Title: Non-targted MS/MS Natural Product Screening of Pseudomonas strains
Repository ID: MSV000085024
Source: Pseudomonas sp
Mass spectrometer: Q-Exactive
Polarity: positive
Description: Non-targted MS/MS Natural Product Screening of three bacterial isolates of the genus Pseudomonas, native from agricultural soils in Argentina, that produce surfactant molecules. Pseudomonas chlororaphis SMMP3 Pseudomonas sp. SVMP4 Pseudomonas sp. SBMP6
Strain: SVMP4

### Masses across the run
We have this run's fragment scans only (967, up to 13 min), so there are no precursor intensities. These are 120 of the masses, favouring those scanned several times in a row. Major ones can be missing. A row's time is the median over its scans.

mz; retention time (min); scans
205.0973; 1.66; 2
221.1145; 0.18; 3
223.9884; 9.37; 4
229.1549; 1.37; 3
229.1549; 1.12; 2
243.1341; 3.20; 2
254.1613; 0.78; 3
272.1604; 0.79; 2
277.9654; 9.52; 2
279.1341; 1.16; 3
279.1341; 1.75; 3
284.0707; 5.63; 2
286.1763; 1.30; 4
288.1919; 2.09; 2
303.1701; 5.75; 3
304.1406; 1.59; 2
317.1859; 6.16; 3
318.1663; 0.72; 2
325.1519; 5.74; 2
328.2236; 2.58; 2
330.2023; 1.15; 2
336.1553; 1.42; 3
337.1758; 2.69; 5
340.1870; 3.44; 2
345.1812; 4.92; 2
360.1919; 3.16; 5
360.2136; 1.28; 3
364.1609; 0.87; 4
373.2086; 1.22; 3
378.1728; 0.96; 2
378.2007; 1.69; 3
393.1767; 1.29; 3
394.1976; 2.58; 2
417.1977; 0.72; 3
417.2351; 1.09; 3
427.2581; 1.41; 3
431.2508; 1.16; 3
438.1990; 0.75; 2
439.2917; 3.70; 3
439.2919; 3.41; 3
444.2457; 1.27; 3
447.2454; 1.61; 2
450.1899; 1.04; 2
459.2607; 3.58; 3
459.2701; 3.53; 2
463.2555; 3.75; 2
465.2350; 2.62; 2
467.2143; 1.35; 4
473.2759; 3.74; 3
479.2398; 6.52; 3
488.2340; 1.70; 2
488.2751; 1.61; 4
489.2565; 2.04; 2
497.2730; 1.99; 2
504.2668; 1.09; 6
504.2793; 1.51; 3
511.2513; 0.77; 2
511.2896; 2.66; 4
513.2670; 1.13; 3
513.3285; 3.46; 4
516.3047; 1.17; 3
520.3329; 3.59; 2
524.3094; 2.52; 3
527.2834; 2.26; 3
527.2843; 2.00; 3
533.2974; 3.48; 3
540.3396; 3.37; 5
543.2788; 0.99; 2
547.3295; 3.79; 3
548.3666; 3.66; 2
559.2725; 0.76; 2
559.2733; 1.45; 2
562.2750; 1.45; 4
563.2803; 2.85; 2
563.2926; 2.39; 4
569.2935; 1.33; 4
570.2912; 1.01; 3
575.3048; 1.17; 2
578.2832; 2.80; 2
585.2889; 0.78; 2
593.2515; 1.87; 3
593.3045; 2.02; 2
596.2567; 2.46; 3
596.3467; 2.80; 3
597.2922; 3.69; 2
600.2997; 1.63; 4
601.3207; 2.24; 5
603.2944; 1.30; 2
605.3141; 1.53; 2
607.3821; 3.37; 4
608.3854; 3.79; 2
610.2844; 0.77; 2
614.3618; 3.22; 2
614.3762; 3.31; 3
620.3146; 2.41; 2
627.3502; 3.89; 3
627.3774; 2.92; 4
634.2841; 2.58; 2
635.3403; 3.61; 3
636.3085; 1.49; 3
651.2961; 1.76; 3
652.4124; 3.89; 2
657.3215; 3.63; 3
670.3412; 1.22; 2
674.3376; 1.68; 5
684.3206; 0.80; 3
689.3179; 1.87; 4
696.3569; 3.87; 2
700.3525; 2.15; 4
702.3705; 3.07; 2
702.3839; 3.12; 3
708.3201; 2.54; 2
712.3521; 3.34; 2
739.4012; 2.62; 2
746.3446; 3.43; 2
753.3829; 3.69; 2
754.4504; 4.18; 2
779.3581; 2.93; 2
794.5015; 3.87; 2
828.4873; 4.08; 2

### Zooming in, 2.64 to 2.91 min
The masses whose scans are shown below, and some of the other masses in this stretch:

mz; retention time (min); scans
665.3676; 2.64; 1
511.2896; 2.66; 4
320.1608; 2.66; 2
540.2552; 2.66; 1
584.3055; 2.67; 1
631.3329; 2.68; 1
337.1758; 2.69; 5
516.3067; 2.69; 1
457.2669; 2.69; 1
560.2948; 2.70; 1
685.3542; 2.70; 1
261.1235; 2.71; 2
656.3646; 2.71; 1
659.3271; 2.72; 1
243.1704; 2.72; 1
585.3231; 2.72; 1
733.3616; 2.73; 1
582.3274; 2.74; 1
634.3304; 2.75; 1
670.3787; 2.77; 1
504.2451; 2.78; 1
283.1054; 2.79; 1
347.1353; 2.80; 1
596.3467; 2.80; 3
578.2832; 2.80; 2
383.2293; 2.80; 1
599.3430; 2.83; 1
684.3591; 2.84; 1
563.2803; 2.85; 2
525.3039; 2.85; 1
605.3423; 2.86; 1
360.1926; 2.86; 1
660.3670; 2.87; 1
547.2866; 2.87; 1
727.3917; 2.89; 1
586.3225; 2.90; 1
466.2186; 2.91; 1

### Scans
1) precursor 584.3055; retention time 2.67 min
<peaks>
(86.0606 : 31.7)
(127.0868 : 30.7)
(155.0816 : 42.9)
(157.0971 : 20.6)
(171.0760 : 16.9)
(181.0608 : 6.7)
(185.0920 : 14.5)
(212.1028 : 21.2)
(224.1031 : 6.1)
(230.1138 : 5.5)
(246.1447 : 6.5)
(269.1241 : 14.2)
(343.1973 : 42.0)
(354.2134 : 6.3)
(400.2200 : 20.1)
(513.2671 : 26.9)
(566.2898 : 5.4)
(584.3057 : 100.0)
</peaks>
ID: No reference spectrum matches. No formula scored well. Low-mass fragments fit 157.0971 C7H13N2O2+, 155.0816 C7H11N2O2+, 127.0868 C6H11N2O+, 86.0606 C4H8NO+.

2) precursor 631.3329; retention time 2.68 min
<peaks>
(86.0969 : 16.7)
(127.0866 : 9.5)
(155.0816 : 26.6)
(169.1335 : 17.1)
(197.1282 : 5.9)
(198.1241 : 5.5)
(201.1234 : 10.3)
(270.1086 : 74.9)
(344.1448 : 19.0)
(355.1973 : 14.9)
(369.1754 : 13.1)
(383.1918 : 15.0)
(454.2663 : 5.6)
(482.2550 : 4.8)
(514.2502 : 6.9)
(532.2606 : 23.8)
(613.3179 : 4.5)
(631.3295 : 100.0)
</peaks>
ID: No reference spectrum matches. No formula scored well. Low-mass fragments fit 169.1335 C9H17N2O+, 155.0816 C7H11N2O2+, 127.0866 C6H11N2O+, 86.0969 C5H12N+.

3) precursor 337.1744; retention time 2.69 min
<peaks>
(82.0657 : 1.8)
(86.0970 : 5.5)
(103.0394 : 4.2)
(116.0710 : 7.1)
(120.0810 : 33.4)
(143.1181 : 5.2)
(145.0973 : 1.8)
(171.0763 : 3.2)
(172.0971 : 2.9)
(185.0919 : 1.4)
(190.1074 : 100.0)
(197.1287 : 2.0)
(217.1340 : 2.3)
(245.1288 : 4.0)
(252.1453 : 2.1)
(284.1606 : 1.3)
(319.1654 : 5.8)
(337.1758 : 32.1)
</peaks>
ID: Ion C17H25N2O5+, likely [M+H]+ of C17H24N2O5; structure open. (p = 0.98). Class: Carboxylic acids and derivatives.
Peak formulas, by exact mass:
  86.0970 C5H12N+
  103.0394 C4H7O3+
  116.0710 C5H10NO2+
  120.0810 C8H10N+
  143.1181 C7H15N2O+
  190.1074 C8H16NO4+
  319.1654 C17H23N2O4+ (H2O lost)
  337.1758 C17H25N2O5+ (precursor)
Ranked candidates for C17H24N2O5 [M+H]+:
  NC(Cc1ccccc1)C(=O)N1CCCC1C(=O)OCC(O)CO (in silico) 23%
  none of these 77%

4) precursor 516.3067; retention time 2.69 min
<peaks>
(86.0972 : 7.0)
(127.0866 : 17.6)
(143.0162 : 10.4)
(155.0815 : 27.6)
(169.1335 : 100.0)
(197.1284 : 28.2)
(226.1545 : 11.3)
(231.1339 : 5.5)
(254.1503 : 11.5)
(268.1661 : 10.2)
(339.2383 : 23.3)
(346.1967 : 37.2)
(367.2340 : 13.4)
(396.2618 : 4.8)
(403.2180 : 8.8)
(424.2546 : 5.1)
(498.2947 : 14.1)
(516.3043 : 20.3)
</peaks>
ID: Ion formula probably C28H42N3O6+. (p = 0.62).
Peak formulas, by exact mass:
  86.0972 C5H12N+
  127.0866 C6H11N2O+
  155.0815 C7H11N2O2+
  169.1335 C9H17N2O+
  197.1284 C10H17N2O2+
  226.1545 C11H20N3O2+
  231.1339 C10H19N2O4+
  254.1503 C12H20N3O3+
  268.1661 C13H22N3O3+
  346.1967 C15H28N3O6+
  516.3043 C28H42N3O6+ (precursor)

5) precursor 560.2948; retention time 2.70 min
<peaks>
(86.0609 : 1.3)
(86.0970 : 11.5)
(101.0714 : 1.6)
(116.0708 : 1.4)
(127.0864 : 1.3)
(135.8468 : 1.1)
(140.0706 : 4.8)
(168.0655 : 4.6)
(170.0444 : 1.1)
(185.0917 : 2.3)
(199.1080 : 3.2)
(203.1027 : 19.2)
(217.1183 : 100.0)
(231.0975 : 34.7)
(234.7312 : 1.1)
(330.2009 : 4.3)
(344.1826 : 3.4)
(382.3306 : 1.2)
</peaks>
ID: Ion C24H42N5O10+, likely [M+H]+ of C24H41N5O10; structure open. (p = 0.98). Class: Polypeptides.
Peak formulas, by exact mass:
  86.0970 C5H12N+
  140.0706 C7H10NO2+
  168.0655 C8H10NO3+
  203.1027 C8H15N2O4+
  217.1183 C9H17N2O4+
  231.0975 C9H15N2O5+
Ranked candidates for C24H41N5O10 [M+H]+:
  CCC(C)C(NC(=O)C(CCC(=O)O)NC(=O)C(N)C(C)O)C(=O)N1CCCC1C(=O)NC(C(=O)O)C(C)O (in silico) 12%
  CC(C)CC(NC(=O)C(CCC(=O)O)NC(=O)C(N)C(C)O)C(=O)N1CCCC1C(=O)NC(C(=O)O)C(C)O (in silico) 7%
  none of these 81%

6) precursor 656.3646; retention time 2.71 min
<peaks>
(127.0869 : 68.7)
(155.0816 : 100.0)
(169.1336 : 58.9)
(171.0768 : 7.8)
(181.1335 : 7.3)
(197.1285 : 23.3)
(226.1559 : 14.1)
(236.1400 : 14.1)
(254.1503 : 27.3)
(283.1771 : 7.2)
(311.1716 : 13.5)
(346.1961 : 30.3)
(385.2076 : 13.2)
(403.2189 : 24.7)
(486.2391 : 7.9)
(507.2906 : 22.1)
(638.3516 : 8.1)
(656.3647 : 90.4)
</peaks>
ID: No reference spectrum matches. No formula scored well. Low-mass fragments fit 171.0768 C7H11N2O3+, 169.1336 C9H17N2O+, 155.0816 C7H11N2O2+, 127.0869 C6H11N2O+.

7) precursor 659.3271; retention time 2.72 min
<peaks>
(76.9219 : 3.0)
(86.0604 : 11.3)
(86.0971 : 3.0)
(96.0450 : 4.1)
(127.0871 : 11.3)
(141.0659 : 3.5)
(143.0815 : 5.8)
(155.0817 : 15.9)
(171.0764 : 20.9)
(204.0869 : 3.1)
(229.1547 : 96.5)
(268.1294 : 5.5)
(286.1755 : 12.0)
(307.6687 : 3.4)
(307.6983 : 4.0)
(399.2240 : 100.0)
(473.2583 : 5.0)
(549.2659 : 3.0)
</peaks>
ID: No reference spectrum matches. No formula scored well. Low-mass fragments fit 171.0764 C7H11N2O3+, 155.0817 C7H11N2O2+, 143.0815 C6H11N2O2+, 127.0871 C6H11N2O+, 86.0604 C4H8NO+.

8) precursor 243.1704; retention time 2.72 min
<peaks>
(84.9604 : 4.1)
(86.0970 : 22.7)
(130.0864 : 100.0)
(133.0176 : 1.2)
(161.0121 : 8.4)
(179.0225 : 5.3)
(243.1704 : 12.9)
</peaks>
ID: Ion C12H23N2O3+, likely [M+H]+ of C12H22N2O3; structure open. (p = 0.95). Class: Carboxylic acids and derivatives.
Peak formulas, by exact mass:
  86.0970 C5H12N+
  130.0864 C6H12NO2+
  243.1704 C12H23N2O3+ (precursor)

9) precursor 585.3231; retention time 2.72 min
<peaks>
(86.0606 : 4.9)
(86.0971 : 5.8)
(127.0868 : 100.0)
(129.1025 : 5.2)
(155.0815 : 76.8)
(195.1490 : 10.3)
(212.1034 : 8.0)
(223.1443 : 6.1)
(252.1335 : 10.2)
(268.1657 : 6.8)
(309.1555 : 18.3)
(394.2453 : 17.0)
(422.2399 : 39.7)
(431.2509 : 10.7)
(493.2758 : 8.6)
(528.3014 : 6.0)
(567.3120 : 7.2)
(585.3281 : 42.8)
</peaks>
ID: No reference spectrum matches. No formula scored well. Low-mass fragments fit 155.0815 C7H11N2O2+, 129.1025 C6H13N2O+, 127.0868 C6H11N2O+.

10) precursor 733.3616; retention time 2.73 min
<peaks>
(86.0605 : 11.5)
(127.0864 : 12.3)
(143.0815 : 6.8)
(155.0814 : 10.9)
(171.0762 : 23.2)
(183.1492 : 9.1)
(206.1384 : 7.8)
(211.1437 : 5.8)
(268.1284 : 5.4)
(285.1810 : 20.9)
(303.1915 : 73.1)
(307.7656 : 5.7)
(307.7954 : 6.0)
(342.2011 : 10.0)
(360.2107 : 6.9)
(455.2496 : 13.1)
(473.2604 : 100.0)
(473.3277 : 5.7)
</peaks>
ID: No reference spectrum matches. No formula scored well. Low-mass fragments fit 171.0762 C7H11N2O3+, 155.0814 C7H11N2O2+, 143.0815 C6H11N2O2+, 127.0864 C6H11N2O+, 86.0605 C4H8NO+.

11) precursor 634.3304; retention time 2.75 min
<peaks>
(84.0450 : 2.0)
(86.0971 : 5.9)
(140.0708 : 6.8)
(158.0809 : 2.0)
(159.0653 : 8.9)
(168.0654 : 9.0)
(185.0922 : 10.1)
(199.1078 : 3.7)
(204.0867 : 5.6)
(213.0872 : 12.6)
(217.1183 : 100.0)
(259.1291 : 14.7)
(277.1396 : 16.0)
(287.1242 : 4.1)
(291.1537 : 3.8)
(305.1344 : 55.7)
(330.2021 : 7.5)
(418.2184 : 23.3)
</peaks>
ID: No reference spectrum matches. No formula scored well. Low-mass fragments fit 168.0654 C8H10NO3+, 159.0653 C7H11O4+, 140.0708 C7H10NO2+.

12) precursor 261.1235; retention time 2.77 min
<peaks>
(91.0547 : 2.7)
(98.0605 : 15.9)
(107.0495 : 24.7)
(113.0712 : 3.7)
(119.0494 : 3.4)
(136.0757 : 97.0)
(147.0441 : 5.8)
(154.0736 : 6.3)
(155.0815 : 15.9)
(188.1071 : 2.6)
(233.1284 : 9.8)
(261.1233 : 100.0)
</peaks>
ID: Level 2: cyclo(tyrosyl-prolyl) | C14H16N2O3 | [M+H]+ | c1cc(O)ccc1CC1N=C(O)C2CCCN2C1=O.
Peak formulas, by exact mass:
  98.0605 C5H8NO+
  107.0495 C7H7O+ hydroxybenzyl
  113.0712 C5H9N2O+
  119.0494 C8H7O+
  136.0757 C8H10NO+ tyrosine immonium
  147.0441 C9H7O2+
  155.0815 C7H11N2O2+
  188.1071 C12H14NO+ (C2H3NO2 lost)
  233.1284 C13H17N2O2+ (CO lost)
  261.1233 C14H17N2O3+ (precursor)

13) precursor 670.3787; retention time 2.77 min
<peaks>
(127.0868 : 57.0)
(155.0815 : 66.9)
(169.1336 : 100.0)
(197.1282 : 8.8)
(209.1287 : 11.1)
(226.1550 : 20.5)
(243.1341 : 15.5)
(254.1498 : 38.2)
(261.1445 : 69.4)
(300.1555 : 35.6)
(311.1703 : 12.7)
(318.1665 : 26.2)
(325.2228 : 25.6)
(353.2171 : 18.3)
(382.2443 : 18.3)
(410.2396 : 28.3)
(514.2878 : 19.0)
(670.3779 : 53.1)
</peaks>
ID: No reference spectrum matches. No formula scored well. Low-mass fragments fit 169.1336 C9H17N2O+, 155.0815 C7H11N2O2+, 127.0868 C6H11N2O+.

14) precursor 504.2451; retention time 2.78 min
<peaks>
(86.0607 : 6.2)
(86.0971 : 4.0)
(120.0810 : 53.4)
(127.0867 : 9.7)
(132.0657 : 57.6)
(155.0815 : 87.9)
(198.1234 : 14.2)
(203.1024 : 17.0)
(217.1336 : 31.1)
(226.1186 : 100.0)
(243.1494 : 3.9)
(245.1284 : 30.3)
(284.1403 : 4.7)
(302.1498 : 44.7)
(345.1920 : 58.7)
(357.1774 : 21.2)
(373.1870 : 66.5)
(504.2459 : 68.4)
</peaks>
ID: Ion C24H34N5O7+, likely [M+H]+ of C24H33N5O7; structure open. (p = 0.98).
Peak formulas, by exact mass:
  86.0607 C4H8NO+
  120.0810 C8H10N+
  127.0867 C6H11N2O+
  132.0657 C5H10NO3+
  155.0815 C7H11N2O2+
  198.1234 C9H16N3O2+
  203.1024 C8H15N2O4+
  217.1336 C13H17N2O+
  226.1186 C10H16N3O3+
  245.1284 C14H17N2O2+
  284.1403 C16H18N3O2+
  302.1498 C16H20N3O3+
  357.1774 C15H25N4O6+
  373.1870 C19H25N4O4+
  504.2459 C24H34N5O7+ (precursor)
Ranked candidates for C24H33N5O7 [M+H]+:
  CC(NC(=O)CNC(=O)C1CCCN1C(=O)C(N)Cc1ccccc1)C(=O)N1CC(O)CC1C(=O)O (in silico) 15%
  none of these 85%

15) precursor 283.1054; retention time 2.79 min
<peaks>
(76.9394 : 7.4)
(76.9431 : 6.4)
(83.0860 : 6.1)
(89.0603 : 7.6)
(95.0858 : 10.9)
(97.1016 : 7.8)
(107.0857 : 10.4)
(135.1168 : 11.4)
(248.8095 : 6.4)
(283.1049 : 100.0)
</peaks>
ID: Comes out with scan 12, and together they fit one molecule, C14H16N2O3, as [M+H]+ there and [M+Na]+ here. Likely cyclo(tyrosyl-prolyl), O=C1NC(Cc2ccc(O)cc2)C(=O)N2CCCC12 or a close isomer (C14H16N2O3, [M+Na]+). (p = 0.80). Class: Carboxylic acids and derivatives. Another ion of the same compound would help confirm this.
Peak formulas, by exact mass:
  83.0860 C6H11+
  95.0858 C7H11+
  97.1016 C7H13+
  107.0857 C8H11+
  135.1168 C10H15+
  283.1049 C14H16N2NaO3+ (precursor)

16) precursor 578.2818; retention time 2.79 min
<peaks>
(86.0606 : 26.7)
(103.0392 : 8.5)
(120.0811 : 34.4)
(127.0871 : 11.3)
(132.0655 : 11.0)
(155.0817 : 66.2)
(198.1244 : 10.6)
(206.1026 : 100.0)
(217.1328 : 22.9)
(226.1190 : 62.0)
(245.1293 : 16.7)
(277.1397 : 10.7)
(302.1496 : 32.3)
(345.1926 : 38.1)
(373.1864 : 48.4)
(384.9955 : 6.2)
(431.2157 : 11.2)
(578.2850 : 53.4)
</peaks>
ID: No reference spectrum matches. No formula scored well. Low-mass fragments fit 155.0817 C7H11N2O2+, 132.0655 C5H10NO3+, 127.0871 C6H11N2O+, 120.0811 C8H10N+, 103.0392 C4H7O3+, 86.0606 C4H8NO+.

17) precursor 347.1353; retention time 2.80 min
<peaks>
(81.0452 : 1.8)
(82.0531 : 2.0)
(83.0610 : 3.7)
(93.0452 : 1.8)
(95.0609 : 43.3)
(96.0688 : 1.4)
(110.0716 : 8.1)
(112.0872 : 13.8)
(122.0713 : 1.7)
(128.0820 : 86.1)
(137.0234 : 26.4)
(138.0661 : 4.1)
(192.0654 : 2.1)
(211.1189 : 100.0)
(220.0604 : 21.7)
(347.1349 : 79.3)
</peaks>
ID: Ion C16H19N4O5+, likely [M+H]+ of C16H18N4O5; structure open. (p = 0.90). Class: Carboxylic acids and derivatives.
Peak formulas, by exact mass:
  95.0609 C5H7N2+
  110.0716 C5H8N3+
  112.0872 C5H10N3+
  128.0820 C5H10N3O+
  137.0234 C7H5O3+
  138.0661 C6H8N3O+
  211.1189 C9H15N4O2+
  220.0604 C11H10NO4+
  347.1349 C16H19N4O5+ (precursor)

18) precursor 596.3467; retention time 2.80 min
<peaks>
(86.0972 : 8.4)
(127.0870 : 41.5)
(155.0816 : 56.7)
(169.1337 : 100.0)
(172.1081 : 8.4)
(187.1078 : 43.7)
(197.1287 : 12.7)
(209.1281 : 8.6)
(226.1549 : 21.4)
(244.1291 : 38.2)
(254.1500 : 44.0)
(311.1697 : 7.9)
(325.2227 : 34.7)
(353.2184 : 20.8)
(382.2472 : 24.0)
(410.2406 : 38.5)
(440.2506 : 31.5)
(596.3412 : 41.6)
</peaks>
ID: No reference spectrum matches. No formula scored well. Low-mass fragments fit 172.1081 C7H14N3O2+, 169.1337 C9H17N2O+, 155.0816 C7H11N2O2+, 127.0870 C6H11N2O+.

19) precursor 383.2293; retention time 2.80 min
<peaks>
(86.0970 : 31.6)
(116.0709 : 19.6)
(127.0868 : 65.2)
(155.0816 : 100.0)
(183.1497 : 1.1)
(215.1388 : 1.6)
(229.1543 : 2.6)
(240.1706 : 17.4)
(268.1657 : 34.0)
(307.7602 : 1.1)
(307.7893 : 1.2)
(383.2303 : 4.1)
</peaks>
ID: Ion C18H31N4O5+, likely [M+H]+ of C18H30N4O5; structure open. (p = 0.97). Class: Polypeptides.
Peak formulas, by exact mass:
  86.0970 C5H12N+
  116.0709 C5H10NO2+
  127.0868 C6H11N2O+
  155.0816 C7H11N2O2+
  240.1706 C12H22N3O2+
  268.1657 C13H22N3O3+
  383.2303 C18H31N4O5+ (precursor)
Ranked candidates for C18H30N4O5 [M+H]+:
  CCC(C)C(NC(=O)C1CCCN1C(=O)CN)C(=O)N1CCCC1C(=O)O 21%
  CC(C)CC(NC(=O)C1CCCN1C(=O)CN)C(=O)N1CCCC1C(=O)O (in silico) 8%
  none of these 71%

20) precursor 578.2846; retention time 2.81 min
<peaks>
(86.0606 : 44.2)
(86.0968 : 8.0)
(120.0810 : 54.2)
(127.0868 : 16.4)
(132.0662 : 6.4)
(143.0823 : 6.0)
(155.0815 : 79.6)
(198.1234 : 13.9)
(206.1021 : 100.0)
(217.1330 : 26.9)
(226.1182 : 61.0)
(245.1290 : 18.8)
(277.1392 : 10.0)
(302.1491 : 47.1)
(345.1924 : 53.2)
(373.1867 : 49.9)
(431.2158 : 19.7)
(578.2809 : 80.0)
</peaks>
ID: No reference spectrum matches. No formula scored well. Low-mass fragments fit 155.0815 C7H11N2O2+, 127.0868 C6H11N2O+, 120.0810 C8H10N+, 86.0968 C5H12N+, 86.0606 C4H8NO+.

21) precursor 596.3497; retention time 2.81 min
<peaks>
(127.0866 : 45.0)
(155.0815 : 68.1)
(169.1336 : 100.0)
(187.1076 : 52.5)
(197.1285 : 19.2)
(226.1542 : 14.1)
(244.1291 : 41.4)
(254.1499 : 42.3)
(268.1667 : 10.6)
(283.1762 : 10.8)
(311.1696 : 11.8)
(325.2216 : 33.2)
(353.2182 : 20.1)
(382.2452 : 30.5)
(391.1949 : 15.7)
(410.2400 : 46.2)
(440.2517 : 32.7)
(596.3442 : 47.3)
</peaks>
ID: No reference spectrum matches. No formula scored well. Low-mass fragments fit 169.1336 C9H17N2O+, 155.0815 C7H11N2O2+, 127.0866 C6H11N2O+.

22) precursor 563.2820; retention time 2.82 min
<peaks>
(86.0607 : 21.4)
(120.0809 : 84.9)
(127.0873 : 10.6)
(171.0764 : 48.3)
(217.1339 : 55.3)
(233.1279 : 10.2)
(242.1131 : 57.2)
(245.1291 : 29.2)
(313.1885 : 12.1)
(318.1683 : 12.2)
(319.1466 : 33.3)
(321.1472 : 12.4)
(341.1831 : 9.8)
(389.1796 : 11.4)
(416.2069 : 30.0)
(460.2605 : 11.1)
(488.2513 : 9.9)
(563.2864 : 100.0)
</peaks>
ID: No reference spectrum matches. No formula scored well. Losses from the precursor: C2H5NO2 to 488.2513. Low-mass fragments fit 171.0764 C7H11N2O3+, 120.0809 C8H10N+.

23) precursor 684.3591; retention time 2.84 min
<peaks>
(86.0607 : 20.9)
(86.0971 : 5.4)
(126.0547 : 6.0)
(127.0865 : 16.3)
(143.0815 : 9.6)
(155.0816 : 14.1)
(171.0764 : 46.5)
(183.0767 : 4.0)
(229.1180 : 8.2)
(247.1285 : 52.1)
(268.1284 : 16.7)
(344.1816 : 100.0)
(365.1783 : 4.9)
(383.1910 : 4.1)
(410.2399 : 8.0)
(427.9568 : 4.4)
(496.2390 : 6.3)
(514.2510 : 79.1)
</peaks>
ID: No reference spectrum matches. No formula scored well. Low-mass fragments fit 171.0764 C7H11N2O3+, 155.0816 C7H11N2O2+, 143.0815 C6H11N2O2+, 127.0865 C6H11N2O+, 126.0547 C6H8NO2+.

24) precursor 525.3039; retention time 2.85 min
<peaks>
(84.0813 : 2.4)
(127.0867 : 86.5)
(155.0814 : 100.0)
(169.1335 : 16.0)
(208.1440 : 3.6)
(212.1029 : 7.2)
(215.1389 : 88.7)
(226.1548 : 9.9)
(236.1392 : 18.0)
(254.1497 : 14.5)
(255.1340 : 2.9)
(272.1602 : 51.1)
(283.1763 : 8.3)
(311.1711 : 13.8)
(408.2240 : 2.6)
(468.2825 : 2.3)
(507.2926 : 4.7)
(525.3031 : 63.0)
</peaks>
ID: Ion C24H41N6O7+, likely [M+H]+ of C24H40N6O7; structure open. (p = 0.98).
Peak formulas, by exact mass:
  127.0867 C6H11N2O+
  155.0814 C7H11N2O2+
  169.1335 C9H17N2O+
  212.1029 C9H14N3O3+
  215.1389 C10H19N2O3+
  226.1548 C11H20N3O2+
  236.1392 C12H18N3O2+
  254.1497 C12H20N3O3+
  272.1602 C12H22N3O4+
  311.1711 C14H23N4O4+
  507.2926 C24H39N6O6+ (H2O lost)
  525.3031 C24H41N6O7+ (precursor)
Ranked candidates for C24H40N6O7 [M+H]+:
  CC(C)C(NC(=O)C1CCCN1C(=O)CNC(=O)C(NC(=O)C1CCCN1C(=O)CN)C(C)C)C(=O)O (in silico) 21%
  none of these 79%

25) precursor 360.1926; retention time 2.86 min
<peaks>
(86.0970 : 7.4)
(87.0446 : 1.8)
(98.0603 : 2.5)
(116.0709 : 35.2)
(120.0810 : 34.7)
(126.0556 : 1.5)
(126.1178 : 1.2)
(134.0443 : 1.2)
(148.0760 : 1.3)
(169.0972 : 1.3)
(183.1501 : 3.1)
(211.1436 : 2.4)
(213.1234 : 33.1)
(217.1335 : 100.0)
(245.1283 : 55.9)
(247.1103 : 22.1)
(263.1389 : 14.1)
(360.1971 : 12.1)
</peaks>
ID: Likely Pro-Phe-Pro, O=C(NC(Cc1ccccc1)C(=O)N1CCCC1C(=O)O)C1CCCN1 or a close isomer (C19H25N3O4, [M+H]+). (p = 0.72).
Peak formulas, by exact mass:
  86.0970 C5H12N+
  116.0709 C5H10NO2+
  120.0810 C8H10N+
  213.1234 C10H17N2O3+
  217.1335 C13H17N2O+
  245.1283 C14H17N2O2+
  247.1103 C16H13N3+•
  263.1389 C14H19N2O3+ (C5H7NO lost)

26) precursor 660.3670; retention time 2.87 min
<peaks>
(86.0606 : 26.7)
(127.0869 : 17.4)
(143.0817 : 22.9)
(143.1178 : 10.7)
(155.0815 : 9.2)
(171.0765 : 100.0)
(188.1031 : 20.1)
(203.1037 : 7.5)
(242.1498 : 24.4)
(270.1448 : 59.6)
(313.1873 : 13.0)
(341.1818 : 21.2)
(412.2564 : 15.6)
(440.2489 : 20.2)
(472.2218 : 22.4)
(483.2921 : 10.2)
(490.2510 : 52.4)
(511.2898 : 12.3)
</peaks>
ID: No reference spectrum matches. No formula scored well. Low-mass fragments fit 171.0765 C7H11N2O3+, 155.0815 C7H11N2O2+, 143.1178 C7H15N2O+, 143.0817 C6H11N2O2+, 127.0869 C6H11N2O+, 86.0606 C4H8NO+.

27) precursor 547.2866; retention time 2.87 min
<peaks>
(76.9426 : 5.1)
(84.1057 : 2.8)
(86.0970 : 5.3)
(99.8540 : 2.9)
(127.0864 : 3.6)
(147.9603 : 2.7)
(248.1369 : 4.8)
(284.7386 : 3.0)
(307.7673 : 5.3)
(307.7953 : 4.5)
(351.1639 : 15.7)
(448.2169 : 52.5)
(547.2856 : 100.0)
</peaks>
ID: Elutes with scan 24, and together they fit one molecule, C24H40N6O7, as [M+H]+ there and [M+Na]+ here. That would make the ion C24H40N6NaO7+.
Peak formulas, by exact mass:
  86.0970 C5H12N+
  127.0864 C6H11N2O+
  248.1369 C11H19N3NaO2+
  351.1639 C14H24N4NaO5+
  448.2169 C19H31N5NaO6+ (C5H9NO lost)
  547.2856 C24H40N6NaO7+ (precursor)

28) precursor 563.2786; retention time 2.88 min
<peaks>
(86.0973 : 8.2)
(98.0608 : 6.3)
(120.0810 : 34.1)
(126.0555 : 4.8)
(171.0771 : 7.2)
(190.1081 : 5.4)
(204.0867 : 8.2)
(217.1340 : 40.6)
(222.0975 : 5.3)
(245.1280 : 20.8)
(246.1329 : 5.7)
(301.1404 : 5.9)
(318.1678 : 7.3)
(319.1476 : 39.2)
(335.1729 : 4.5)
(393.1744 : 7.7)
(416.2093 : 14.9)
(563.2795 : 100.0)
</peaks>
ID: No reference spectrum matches. No formula scored well. Low-mass fragments fit 171.0771 C7H11N2O3+, 126.0555 C6H8NO2+, 120.0810 C8H10N+.

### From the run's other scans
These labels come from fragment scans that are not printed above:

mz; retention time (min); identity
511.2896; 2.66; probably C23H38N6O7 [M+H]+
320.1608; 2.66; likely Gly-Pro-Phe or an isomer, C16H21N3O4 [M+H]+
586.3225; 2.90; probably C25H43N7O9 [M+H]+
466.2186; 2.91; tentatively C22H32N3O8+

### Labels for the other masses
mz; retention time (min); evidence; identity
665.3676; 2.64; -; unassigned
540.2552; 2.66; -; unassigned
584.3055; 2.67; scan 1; unassigned
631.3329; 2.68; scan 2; unassigned
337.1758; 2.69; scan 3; probably C17H24N2O5 [M+H]+
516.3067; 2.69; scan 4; tentatively C28H42N3O6+
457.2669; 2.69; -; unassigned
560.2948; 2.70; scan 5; probably C24H41N5O10 [M+H]+
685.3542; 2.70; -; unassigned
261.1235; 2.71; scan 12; putatively cyclo(tyrosyl-prolyl), C14H16N2O3 [M+H]+
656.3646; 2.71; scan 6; unassigned
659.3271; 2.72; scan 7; unassigned
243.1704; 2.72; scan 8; probably C12H22N2O3 [M+H]+
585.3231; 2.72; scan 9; unassigned
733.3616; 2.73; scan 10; unassigned
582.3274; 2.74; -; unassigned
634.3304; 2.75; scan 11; unassigned
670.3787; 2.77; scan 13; unassigned
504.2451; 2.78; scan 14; probably C24H33N5O7 [M+H]+
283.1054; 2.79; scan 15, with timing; probably [M+Na]+ of the molecule that gives 261.1235 (putatively cyclo(tyrosyl-prolyl))
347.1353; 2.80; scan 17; probably C16H18N4O5 [M+H]+
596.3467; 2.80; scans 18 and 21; unassigned
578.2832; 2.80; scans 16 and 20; unassigned
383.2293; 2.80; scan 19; probably C18H30N4O5 [M+H]+
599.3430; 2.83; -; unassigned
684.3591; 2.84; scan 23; unassigned
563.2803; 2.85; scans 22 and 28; unassigned
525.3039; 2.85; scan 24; probably C24H40N6O7 [M+H]+
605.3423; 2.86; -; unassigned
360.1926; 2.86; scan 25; likely Pro-Phe-Pro or an isomer, C19H25N3O4 [M+H]+
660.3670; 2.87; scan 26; unassigned
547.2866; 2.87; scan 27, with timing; probably [M+Na]+ of the molecule that gives 525.3039 (C24H40N6O7)
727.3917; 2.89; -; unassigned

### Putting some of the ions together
- At 2.71 min, 2 masses probably come from one molecule, putatively cyclo(tyrosyl-prolyl) (C14H16N2O3): 261.1235 [M+H]+ and 283.1054 [M+Na]+.
- At 2.85 min, 2 masses probably come from one molecule, C24H40N6O7: 525.3039 [M+H]+ and 547.2866 [M+Na]+.